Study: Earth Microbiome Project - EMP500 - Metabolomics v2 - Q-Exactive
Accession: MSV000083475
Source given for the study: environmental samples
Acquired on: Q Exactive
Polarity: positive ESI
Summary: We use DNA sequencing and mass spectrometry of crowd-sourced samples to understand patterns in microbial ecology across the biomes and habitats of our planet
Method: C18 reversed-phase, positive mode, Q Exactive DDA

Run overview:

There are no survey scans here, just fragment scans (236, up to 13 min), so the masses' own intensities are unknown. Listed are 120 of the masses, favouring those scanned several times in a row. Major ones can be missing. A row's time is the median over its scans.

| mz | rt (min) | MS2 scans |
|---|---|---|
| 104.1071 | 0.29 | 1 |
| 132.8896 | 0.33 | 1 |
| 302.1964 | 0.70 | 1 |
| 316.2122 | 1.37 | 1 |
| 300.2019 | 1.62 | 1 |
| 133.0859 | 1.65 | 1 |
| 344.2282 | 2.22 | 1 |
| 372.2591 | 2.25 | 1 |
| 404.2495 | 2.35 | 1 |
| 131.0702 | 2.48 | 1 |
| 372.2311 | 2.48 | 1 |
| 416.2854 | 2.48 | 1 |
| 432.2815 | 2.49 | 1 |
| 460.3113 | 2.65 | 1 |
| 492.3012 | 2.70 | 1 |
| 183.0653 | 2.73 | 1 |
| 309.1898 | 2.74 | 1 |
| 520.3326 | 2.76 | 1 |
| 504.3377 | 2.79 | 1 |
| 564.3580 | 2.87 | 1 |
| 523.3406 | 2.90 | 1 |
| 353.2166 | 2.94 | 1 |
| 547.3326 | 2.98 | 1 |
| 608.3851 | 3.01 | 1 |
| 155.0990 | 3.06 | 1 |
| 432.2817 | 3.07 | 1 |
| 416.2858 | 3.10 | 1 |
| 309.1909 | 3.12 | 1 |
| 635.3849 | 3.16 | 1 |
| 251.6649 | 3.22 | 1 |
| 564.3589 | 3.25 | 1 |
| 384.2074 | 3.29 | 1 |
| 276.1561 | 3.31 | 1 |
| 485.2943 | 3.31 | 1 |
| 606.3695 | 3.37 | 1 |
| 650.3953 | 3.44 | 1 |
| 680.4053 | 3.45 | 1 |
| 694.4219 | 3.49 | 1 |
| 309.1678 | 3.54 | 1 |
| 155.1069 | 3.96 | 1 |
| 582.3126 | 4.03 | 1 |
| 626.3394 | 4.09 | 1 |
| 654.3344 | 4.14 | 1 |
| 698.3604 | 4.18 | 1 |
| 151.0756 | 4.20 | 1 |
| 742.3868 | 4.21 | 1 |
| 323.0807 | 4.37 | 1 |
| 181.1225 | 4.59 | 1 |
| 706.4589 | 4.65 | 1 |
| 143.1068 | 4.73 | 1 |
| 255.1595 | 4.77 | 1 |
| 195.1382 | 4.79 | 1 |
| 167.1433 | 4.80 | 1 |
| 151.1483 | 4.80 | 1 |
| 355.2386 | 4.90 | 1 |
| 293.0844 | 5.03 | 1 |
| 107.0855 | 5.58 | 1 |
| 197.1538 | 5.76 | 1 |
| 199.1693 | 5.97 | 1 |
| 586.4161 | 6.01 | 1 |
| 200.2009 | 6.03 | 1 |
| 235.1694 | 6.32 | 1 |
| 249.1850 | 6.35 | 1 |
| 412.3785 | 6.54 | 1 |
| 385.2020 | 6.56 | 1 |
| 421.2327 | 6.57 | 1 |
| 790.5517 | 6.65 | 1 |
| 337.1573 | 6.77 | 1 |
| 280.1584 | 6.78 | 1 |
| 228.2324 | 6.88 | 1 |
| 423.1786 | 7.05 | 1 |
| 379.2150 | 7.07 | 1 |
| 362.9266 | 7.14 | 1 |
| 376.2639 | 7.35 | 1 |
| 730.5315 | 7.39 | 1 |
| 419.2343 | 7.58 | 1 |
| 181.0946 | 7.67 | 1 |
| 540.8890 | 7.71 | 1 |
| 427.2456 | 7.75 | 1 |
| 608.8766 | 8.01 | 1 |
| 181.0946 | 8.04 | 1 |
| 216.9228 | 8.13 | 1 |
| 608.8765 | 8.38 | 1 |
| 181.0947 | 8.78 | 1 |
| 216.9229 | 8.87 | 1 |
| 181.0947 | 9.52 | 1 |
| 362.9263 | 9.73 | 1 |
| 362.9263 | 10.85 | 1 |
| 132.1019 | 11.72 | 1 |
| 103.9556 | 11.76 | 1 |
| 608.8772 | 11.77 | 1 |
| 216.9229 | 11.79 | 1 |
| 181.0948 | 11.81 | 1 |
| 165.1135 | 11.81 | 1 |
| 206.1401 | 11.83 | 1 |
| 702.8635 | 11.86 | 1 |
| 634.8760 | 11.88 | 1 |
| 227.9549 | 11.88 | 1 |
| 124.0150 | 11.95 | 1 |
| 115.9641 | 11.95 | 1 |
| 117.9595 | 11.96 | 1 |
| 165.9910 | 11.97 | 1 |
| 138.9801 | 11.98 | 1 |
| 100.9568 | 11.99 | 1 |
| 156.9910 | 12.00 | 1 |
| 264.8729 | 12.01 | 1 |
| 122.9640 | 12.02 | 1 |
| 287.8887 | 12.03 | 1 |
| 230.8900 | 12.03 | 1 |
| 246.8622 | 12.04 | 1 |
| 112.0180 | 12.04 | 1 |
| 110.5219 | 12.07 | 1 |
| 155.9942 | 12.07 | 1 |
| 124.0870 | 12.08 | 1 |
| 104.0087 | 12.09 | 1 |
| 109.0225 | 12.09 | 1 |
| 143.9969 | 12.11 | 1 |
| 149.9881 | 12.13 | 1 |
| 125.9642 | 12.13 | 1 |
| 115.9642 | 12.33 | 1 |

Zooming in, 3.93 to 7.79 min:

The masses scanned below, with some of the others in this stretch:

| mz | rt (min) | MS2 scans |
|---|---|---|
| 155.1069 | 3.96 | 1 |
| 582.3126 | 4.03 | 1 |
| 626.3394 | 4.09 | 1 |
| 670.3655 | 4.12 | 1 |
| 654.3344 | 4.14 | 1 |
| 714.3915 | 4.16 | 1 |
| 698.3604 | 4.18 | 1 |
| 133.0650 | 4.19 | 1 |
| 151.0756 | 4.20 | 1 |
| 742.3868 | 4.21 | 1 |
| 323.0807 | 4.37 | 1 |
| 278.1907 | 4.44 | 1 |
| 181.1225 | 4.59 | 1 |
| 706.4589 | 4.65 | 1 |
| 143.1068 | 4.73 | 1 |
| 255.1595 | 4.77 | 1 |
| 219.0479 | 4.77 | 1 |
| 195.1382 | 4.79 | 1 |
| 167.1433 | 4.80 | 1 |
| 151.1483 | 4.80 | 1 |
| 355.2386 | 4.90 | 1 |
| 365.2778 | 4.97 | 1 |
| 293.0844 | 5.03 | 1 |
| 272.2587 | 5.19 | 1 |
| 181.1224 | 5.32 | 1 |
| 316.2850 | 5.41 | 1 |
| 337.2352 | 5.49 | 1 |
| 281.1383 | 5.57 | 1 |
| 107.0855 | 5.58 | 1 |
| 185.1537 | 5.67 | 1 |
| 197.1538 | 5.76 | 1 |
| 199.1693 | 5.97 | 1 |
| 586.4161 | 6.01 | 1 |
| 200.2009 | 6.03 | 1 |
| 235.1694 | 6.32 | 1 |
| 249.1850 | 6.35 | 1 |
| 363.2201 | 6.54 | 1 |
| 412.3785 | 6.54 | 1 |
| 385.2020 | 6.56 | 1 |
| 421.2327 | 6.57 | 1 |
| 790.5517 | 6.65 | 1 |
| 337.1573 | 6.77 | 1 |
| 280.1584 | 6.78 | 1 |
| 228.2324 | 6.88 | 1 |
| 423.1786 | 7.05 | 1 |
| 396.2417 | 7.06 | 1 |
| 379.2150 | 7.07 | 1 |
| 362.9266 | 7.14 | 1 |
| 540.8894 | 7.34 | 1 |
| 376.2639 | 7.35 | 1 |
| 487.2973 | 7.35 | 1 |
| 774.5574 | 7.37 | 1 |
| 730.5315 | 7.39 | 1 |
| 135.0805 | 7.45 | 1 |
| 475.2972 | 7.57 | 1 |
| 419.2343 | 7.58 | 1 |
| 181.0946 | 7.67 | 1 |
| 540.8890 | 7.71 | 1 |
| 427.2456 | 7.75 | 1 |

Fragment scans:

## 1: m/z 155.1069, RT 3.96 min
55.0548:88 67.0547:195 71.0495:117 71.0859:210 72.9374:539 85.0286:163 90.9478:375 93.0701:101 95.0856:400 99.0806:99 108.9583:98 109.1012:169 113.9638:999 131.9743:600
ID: Ion C9H15O2+, likely [M+H]+ of C9H14O2; structure open. Some main peaks are unassigned, so the spectrum may be mixed.

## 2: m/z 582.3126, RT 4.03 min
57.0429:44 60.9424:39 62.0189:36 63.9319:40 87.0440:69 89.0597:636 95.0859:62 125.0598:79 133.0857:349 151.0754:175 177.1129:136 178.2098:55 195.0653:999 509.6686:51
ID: Best ion formula, uncertain: C26H48NO13+. (p = 0.74).
Peak assignments:
87.0440: C4H7O2+
89.0597: C4H9O2+
95.0859: C7H11+
125.0598: C7H9O2+
133.0857: C6H13O3+
151.0754: C9H11O2+
177.1129: C8H17O4+
195.0653: C10H11O4+

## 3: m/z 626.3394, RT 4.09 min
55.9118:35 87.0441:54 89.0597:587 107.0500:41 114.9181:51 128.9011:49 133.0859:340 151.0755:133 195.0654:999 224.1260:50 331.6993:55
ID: Fragments with one fitting formula: 151.0755 C9H11O2+, 133.0859 C6H13O3+, 89.0597 C4H9O2+, 87.0441 C4H7O2+. No confident formula. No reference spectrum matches.

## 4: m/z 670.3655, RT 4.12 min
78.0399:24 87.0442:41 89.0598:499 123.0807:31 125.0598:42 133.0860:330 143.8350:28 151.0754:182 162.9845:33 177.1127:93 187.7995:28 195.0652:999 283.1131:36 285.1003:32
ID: Fragments with one fitting formula: 151.0754 C9H11O2+, 133.0860 C6H13O3+, 89.0598 C4H9O2+. No confident formula. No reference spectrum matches.

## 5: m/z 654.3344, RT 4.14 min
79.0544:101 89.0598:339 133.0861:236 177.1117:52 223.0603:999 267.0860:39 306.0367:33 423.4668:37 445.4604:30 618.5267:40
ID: Fragments with one fitting formula: 133.0861 C6H13O3+, 89.0598 C4H9O2+, 79.0544 C6H7+. No confident formula. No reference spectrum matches.

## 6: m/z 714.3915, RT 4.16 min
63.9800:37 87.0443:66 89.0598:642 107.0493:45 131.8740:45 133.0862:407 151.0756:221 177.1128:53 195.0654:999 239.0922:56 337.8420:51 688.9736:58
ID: Fragments with one fitting formula: 151.0756 C9H11O2+, 133.0862 C6H13O3+, 89.0598 C4H9O2+, 87.0443 C4H7O2+. No confident formula. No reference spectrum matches.

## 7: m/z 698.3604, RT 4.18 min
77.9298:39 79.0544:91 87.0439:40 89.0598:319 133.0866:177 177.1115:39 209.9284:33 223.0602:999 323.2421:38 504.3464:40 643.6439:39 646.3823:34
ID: Fragments with one fitting formula: 89.0598 C4H9O2+, 79.0544 C6H7+. No confident formula. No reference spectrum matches.

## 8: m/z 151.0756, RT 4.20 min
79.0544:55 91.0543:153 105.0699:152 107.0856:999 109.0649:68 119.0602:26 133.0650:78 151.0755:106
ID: Ion formula C9H11O2+; adduct and structure open. (p = 1.00).
Peak assignments:
79.0544: C6H7+ loss of C3H4O2
91.0543: C7H7+ loss of C2H4O2
105.0699: C8H9+ loss of CH2O2
107.0856: C8H11+ loss of CO2
109.0649: C7H9O+ loss of C2H2O
133.0650: C9H9O+ loss of H2O
151.0755: C9H11O2+ precursor

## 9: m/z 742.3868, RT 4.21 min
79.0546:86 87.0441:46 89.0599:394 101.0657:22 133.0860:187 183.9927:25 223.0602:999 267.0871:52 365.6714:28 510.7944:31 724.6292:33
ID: Fragments with one fitting formula: 133.0860 C6H13O3+, 89.0599 C4H9O2+, 79.0546 C6H7+. No confident formula. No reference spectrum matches.

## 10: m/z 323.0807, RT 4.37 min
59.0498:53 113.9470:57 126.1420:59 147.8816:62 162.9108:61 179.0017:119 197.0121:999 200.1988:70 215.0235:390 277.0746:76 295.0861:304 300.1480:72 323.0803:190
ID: Reads as metal adduct ion. (p = 0.71)

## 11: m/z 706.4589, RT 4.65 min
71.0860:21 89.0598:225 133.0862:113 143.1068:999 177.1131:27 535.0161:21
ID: Ion C32H68NO15+, likely [M+NH4]+ of C32H64O15; structure open. (p = 0.99).
Peak assignments:
89.0598: C4H9O2+
133.0862: C6H13O3+
143.1068: C8H15O2+
Structure candidates for C32H64O15 [M+NH4]+, most likely first:
CCCCCC(=O)OCCOCCOCCOCCOCCOCCOCCOCCOCCOCCOCCOCCOCCO (in silico) 0.18
not listed 0.82

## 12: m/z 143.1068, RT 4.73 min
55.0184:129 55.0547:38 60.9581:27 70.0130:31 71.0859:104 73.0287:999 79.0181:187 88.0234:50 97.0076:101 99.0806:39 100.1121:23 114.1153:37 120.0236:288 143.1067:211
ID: Ion C8H15O2+, likely [M+H]+ of C8H14O2; structure open. (p = 0.84).
Peak assignments:
55.0184: C3H3O+ loss of C5H12O
71.0859: C5H11+ loss of C3H4O2
73.0287: C3H5O2+ loss of C5H10
143.1067: C8H15O2+ precursor

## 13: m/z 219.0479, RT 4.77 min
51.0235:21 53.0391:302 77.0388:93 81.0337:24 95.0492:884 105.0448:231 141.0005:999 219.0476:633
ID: [M+H]+ of C12H10O2S, probably Diphenylsulfone, O=S(=O)(c1ccccc1)c1ccccc1. (p = 0.90). Likely class: Benzene and substituted derivatives.
Peak assignments:
53.0391: C4H5+
77.0388: C6H5+ phenyl
95.0492: C6H7O+
141.0005: C6H5O2S+ (piece *S(=O)(=O)c1ccccc1)
219.0476: C12H11O2S+ precursor
Structure candidates for C12H10O2S [M+H]+, most likely first:
Diphenylsulfone, O=S(=O)(c1ccccc1)c1ccccc1 0.90
not listed 0.10

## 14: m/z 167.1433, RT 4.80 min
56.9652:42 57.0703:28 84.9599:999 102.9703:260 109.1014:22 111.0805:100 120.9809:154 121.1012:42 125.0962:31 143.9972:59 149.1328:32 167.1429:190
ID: Ion formula C11H19O+; adduct and structure open. This scan alone may not settle the call. Some main peaks are unassigned, so the spectrum may be mixed.

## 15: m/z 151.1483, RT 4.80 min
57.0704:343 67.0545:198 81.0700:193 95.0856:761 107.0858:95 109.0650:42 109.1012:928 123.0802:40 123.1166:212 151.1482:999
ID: Ion formula C11H19+; adduct and structure open. (p = 1.00).
Peak assignments:
57.0704: C4H9+ loss of C7H10
67.0545: C5H7+ loss of C6H12
81.0700: C6H9+ loss of C5H10
95.0856: C7H11+ loss of C4H8
107.0858: C8H11+ loss of C3H8
109.1012: C8H13+ loss of C3H6
123.1166: C9H15+ loss of C2H4
151.1482: C11H19+ precursor

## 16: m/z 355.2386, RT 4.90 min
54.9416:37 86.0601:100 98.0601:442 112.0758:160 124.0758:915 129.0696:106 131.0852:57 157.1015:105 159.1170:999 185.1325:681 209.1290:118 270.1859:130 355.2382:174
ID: Best ion formula, uncertain: C22H31N2O2+. (p = 0.77).
Peak assignments:
86.0601: C4H8NO+
98.0601: C5H8NO+
112.0758: C6H10NO+
124.0758: C7H10NO+
129.0696: C10H9+
131.0852: C10H11+
157.1015: C12H13+
159.1170: C12H15+
185.1325: C14H17+
209.1290: C11H17N2O2+
270.1859: C18H24NO+ loss of C4H7NO
355.2382: C22H31N2O2+ precursor

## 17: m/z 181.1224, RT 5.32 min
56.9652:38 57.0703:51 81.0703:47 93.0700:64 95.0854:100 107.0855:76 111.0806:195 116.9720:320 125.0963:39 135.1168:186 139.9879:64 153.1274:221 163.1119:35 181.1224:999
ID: Ion formula C11H17O2+; adduct and structure open. (p = 0.97).
Peak assignments:
57.0703: C4H9+
81.0703: C6H9+
93.0700: C7H9+ loss of C4H8O2
95.0854: C7H11+ loss of C4H6O2
107.0855: C8H11+ loss of C3H6O2
111.0806: C7H11O+ loss of C4H6O
125.0963: C8H13O+ loss of C3H4O
135.1168: C10H15+ loss of CH2O2
153.1274: C10H17O+ loss of CO
163.1119: C11H15O+ loss of H2O
181.1224: C11H17O2+ precursor

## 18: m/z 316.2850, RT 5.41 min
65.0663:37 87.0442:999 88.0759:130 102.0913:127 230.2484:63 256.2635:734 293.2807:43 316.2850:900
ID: Tentatively 2-[dodecyl(2-hydroxyethyl)amino]ethyl acetate, CCCCCCCCCCCCN(CCO)CCOC(C)=O or a related isomer (C18H37NO3, [M+H]+). (p = 0.51).
Peak assignments:
87.0442: C4H7O2+
88.0759: C4H10NO+
102.0913: C5H12NO+
230.2484: C14H32NO+ loss of C4H6O2
256.2635: C16H34NO+ loss of C2H4O2
316.2850: C18H38NO3+ precursor
Structure candidates for C18H37NO3 [M+H]+, most likely first:
2-[dodecyl(2-hydroxyethyl)amino]ethyl acetate, CCCCCCCCCCCCN(CCO)CCOC(C)=O 0.35
not listed 0.65

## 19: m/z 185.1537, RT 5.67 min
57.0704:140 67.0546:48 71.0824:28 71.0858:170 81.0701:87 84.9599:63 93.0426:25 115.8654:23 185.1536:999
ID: Ion C11H21O2+, likely [M+H]+ of C11H20O2; structure open. (p = 0.97).
Peak assignments:
57.0704: C4H9+
67.0546: C5H7+
71.0858: C5H11+
81.0701: C6H9+
185.1536: C11H21O2+ precursor
Structure candidates for C11H20O2 [M+H]+, most likely first:
ethenyl nonanoate, C=COC(=O)CCCCCCCC 0.43
not listed 0.57

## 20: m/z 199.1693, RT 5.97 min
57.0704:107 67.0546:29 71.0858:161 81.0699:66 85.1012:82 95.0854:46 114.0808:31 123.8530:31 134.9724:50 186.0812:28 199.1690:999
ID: Ion formula C12H23O2+; adduct and structure open. (p = 1.00).
Peak assignments:
57.0704: C4H9+
67.0546: C5H7+
71.0858: C5H11+
81.0699: C6H9+
85.1012: C6H13+
95.0854: C7H11+
199.1690: C12H23O2+ precursor

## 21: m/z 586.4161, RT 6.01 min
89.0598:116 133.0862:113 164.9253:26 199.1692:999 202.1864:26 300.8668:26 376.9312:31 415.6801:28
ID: [M+NH4]+ of C28H56O11, probably CCCCCCCCCC(=O)OCCOCCOCCOCCOCCOCCOCCOCCOCCO. (p = 0.71).
Peak assignments:
89.0598: C4H9O2+ (piece *CCOCCO)
133.0862: C6H13O3+ (piece *CCOCCOCCO)
199.1692: C12H23O2+ (piece *CCOC(=O)CCCCCCCCC)
Structure candidates for C28H56O11 [M+NH4]+, most likely first:
CCCCCCCCCC(=O)OCCOCCOCCOCCOCCOCCOCCOCCOCCO 0.71
not listed 0.29

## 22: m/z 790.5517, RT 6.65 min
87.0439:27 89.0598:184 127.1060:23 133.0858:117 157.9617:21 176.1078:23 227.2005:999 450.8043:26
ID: Likely CCCCCCCCCCCC(=O)OCCOCCOCCOCCOCCOCCOCCOCCOCCOCCOCCOCCOCCO or a close isomer (C38H76O15, [M+NH4]+). (p = 0.71). Likely class: Fatty Acyls.
Peak assignments:
89.0598: C4H9O2+
133.0858: C6H13O3+
227.2005: C14H27O2+

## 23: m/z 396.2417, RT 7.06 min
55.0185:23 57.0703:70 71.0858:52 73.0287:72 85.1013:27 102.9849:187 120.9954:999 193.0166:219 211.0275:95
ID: Ion C18H38NO6S+, likely [M+NH4]+ of C18H34O6S; structure open. (p = 0.96). Likely class: Carboxylic acids and derivatives.
Peak assignments:
57.0703: C4H9+
71.0858: C5H11+
73.0287: C3H5O2+
102.9849: C3H3O2S+
120.9954: C3H5O3S+
193.0166: C6H9O5S+
211.0275: C6H11O6S+
Structure candidates for C18H34O6S [M+NH4]+, most likely first:
CCCCCCCCCCCCOC(=O)CCS(=O)(=O)CCC(=O)O (in silico) 0.17
not listed 0.83

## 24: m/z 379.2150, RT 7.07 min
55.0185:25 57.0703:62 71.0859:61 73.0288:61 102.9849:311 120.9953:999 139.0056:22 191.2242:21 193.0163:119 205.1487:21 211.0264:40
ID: Comes out with scan 23, and the two masses fit one molecule, C18H34O6S, as [M+NH4]+ there and [M+H]+ here. The ion is then C18H35O6S+.
Peak assignments:
57.0703: C4H9+
71.0859: C5H11+
73.0288: C3H5O2+
102.9849: C3H3O2S+
120.9953: C3H5O3S+
193.0163: C6H9O5S+
Structure candidates for C18H34O6S [M+H]+, most likely first:
CCCCCCCCCCCCOC(=O)CCS(=O)(=O)CCC(=O)O (in silico) 0.22
not listed 0.78

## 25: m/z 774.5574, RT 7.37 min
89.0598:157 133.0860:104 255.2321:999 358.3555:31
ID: Likely CCCCCCCCCCCCCC(=O)OCCOCCOCCOCCOCCOCCOCCOCCOCCOCCOCCOCCO or a close isomer (C38H76O14, [M+NH4]+). (p = 0.71).
Peak assignments:
89.0598: C4H9O2+
133.0860: C6H13O3+
255.2321: C16H31O2+

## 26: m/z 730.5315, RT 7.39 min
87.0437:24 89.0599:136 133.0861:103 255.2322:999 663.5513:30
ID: Likely CCCCCCCCCCCCCC(=O)OCCOCCOCCOCCOCCOCCOCCOCCOCCOCCOCCO or a close isomer (C36H72O13, [M+NH4]+). (p = 0.75).
Peak assignments:
89.0599: C4H9O2+
133.0861: C6H13O3+
255.2322: C16H31O2+

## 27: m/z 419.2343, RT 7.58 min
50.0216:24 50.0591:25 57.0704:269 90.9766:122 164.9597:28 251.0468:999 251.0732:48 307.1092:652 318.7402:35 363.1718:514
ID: Ion formula C24H36O4P+; adduct and structure open. Possibly formed in the source. (p = 0.99).
Peak assignments:
57.0704: C4H9+
251.0468: C12H12O4P+
307.1092: C16H20O4P+
363.1718: C20H28O4P+ loss of C4H8

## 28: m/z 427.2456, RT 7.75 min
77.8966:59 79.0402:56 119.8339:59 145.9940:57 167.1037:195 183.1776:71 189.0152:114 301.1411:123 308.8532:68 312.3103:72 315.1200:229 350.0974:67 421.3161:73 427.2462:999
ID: Ion C24H36NaO5+, likely [M+Na]+ of C24H36O5; structure open. This scan alone may not settle the call. (p = 0.91).
Peak assignments:
167.1037: C8H16NaO2+
189.0152: C8H6NaO4+
301.1411: C16H22NaO4+
315.1200: C16H20NaO5+
427.2462: C24H36NaO5+ precursor
Structure candidates for C24H36O5 [M+Na]+, most likely first:
CCCCC(CC)COC(=O)c1ccccc1C(=O)OCC(CC)CCC(C)=O (in silico) 0.08
2-O-octanoyl 1-O-octyl benzene-1,2-dicarboxylate, CCCCCCCCOC(=O)c1ccccc1C(=O)OC(=O)CCCCCCC 0.04
not listed 0.88

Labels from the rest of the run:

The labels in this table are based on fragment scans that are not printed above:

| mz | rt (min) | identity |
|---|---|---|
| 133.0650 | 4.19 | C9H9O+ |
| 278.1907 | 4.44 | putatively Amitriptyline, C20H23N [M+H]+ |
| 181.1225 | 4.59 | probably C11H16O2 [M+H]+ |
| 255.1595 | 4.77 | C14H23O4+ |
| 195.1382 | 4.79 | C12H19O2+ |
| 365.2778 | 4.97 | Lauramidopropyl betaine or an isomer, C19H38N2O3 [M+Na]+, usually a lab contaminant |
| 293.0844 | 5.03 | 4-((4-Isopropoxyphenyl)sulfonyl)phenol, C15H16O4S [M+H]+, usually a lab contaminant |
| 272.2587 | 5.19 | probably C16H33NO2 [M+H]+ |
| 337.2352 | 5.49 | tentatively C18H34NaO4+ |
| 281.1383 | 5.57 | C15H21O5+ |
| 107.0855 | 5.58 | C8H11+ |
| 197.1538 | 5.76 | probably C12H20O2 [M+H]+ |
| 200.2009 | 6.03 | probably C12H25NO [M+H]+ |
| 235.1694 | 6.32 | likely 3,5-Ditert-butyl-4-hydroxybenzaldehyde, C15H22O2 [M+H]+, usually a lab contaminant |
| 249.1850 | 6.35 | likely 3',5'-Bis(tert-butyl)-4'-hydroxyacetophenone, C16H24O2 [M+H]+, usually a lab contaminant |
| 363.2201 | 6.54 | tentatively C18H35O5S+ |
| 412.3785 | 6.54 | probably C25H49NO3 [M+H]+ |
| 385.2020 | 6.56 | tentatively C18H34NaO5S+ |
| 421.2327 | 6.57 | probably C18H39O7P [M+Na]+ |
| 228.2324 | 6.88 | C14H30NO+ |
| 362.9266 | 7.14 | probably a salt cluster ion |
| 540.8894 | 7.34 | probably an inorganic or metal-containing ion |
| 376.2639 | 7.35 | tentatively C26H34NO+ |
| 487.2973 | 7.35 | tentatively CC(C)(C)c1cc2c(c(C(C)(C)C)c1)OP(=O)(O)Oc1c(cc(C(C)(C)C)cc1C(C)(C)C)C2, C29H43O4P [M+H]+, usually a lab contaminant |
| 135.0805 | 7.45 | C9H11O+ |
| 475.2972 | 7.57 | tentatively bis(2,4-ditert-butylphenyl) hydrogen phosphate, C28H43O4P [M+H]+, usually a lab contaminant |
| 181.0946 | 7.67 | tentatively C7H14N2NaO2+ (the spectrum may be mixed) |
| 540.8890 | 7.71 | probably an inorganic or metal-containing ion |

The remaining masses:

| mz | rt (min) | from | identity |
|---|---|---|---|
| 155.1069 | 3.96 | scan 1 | probably C9H14O2 [M+H]+ (the spectrum may be mixed) |
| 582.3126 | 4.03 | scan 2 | tentatively C26H48NO13+ |
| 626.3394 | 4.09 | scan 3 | unknown |
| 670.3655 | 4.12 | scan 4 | unknown |
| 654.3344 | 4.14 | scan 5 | unknown |
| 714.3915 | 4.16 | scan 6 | unknown |
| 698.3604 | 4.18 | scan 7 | unknown |
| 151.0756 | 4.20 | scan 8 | C9H11O2+ |
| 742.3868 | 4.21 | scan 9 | unknown |
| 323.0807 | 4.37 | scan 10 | probably a metal adduct ion |
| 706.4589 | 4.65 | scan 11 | probably C32H64O15 [M+NH4]+ |
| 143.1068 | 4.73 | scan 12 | probably C8H14O2 [M+H]+ |
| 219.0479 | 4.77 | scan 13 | likely Diphenylsulfone, C12H10O2S [M+H]+, usually a lab contaminant |
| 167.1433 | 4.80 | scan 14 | probably C11H19O+ (the spectrum may be mixed) |
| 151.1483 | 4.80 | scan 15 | C11H19+ |
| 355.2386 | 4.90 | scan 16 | tentatively C22H31N2O2+ |
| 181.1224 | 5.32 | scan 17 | C11H17O2+ |
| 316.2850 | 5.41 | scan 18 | tentatively 2-[dodecyl(2-hydroxyethyl)amino]ethyl acetate or an isomer, C18H37NO3 [M+H]+, usually a lab contaminant |
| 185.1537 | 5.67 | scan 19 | probably C11H20O2 [M+H]+ |
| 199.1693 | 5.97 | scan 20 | C12H23O2+ |
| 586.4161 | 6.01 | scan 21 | likely CCCCCCCCCC(=O)OCCOCCOCCOCCOCCOCCOCCOCCOCCO, C28H56O11 [M+NH4]+, usually a lab contaminant |
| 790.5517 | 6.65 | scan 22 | likely CCCCCCCCCCCC(=O)OCCOCCOCCOCCOCCOCCOCCOCCOCCOCCOCCOCCOCCO or an isomer, C38H76O15 [M+NH4]+, usually a lab contaminant |
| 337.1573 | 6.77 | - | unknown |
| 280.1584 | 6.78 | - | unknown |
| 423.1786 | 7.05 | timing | probably [M+2Na-H]+ of the molecule that gives 379.2150 (C18H34O6S) |
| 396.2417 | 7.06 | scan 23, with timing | probably [M+NH4]+ of the molecule that gives 379.2150 (C18H34O6S) |
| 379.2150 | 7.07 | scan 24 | probably C18H34O6S [M+H]+ |
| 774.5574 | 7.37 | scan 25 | likely CCCCCCCCCCCCCC(=O)OCCOCCOCCOCCOCCOCCOCCOCCOCCOCCOCCOCCO or an isomer, C38H76O14 [M+NH4]+, usually a lab contaminant |
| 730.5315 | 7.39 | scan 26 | likely CCCCCCCCCCCCCC(=O)OCCOCCOCCOCCOCCOCCOCCOCCOCCOCCOCCO or an isomer, C36H72O13 [M+NH4]+, usually a lab contaminant |
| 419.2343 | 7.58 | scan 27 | C24H36O4P+ |
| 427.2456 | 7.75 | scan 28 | probably C24H36O5 [M+Na]+ |

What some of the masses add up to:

- At 7.07 min, 3 masses probably come from one molecule, C18H34O6S: 379.2150 [M+H]+, 396.2417 [M+NH4]+ and 423.1786 [M+2Na-H]+.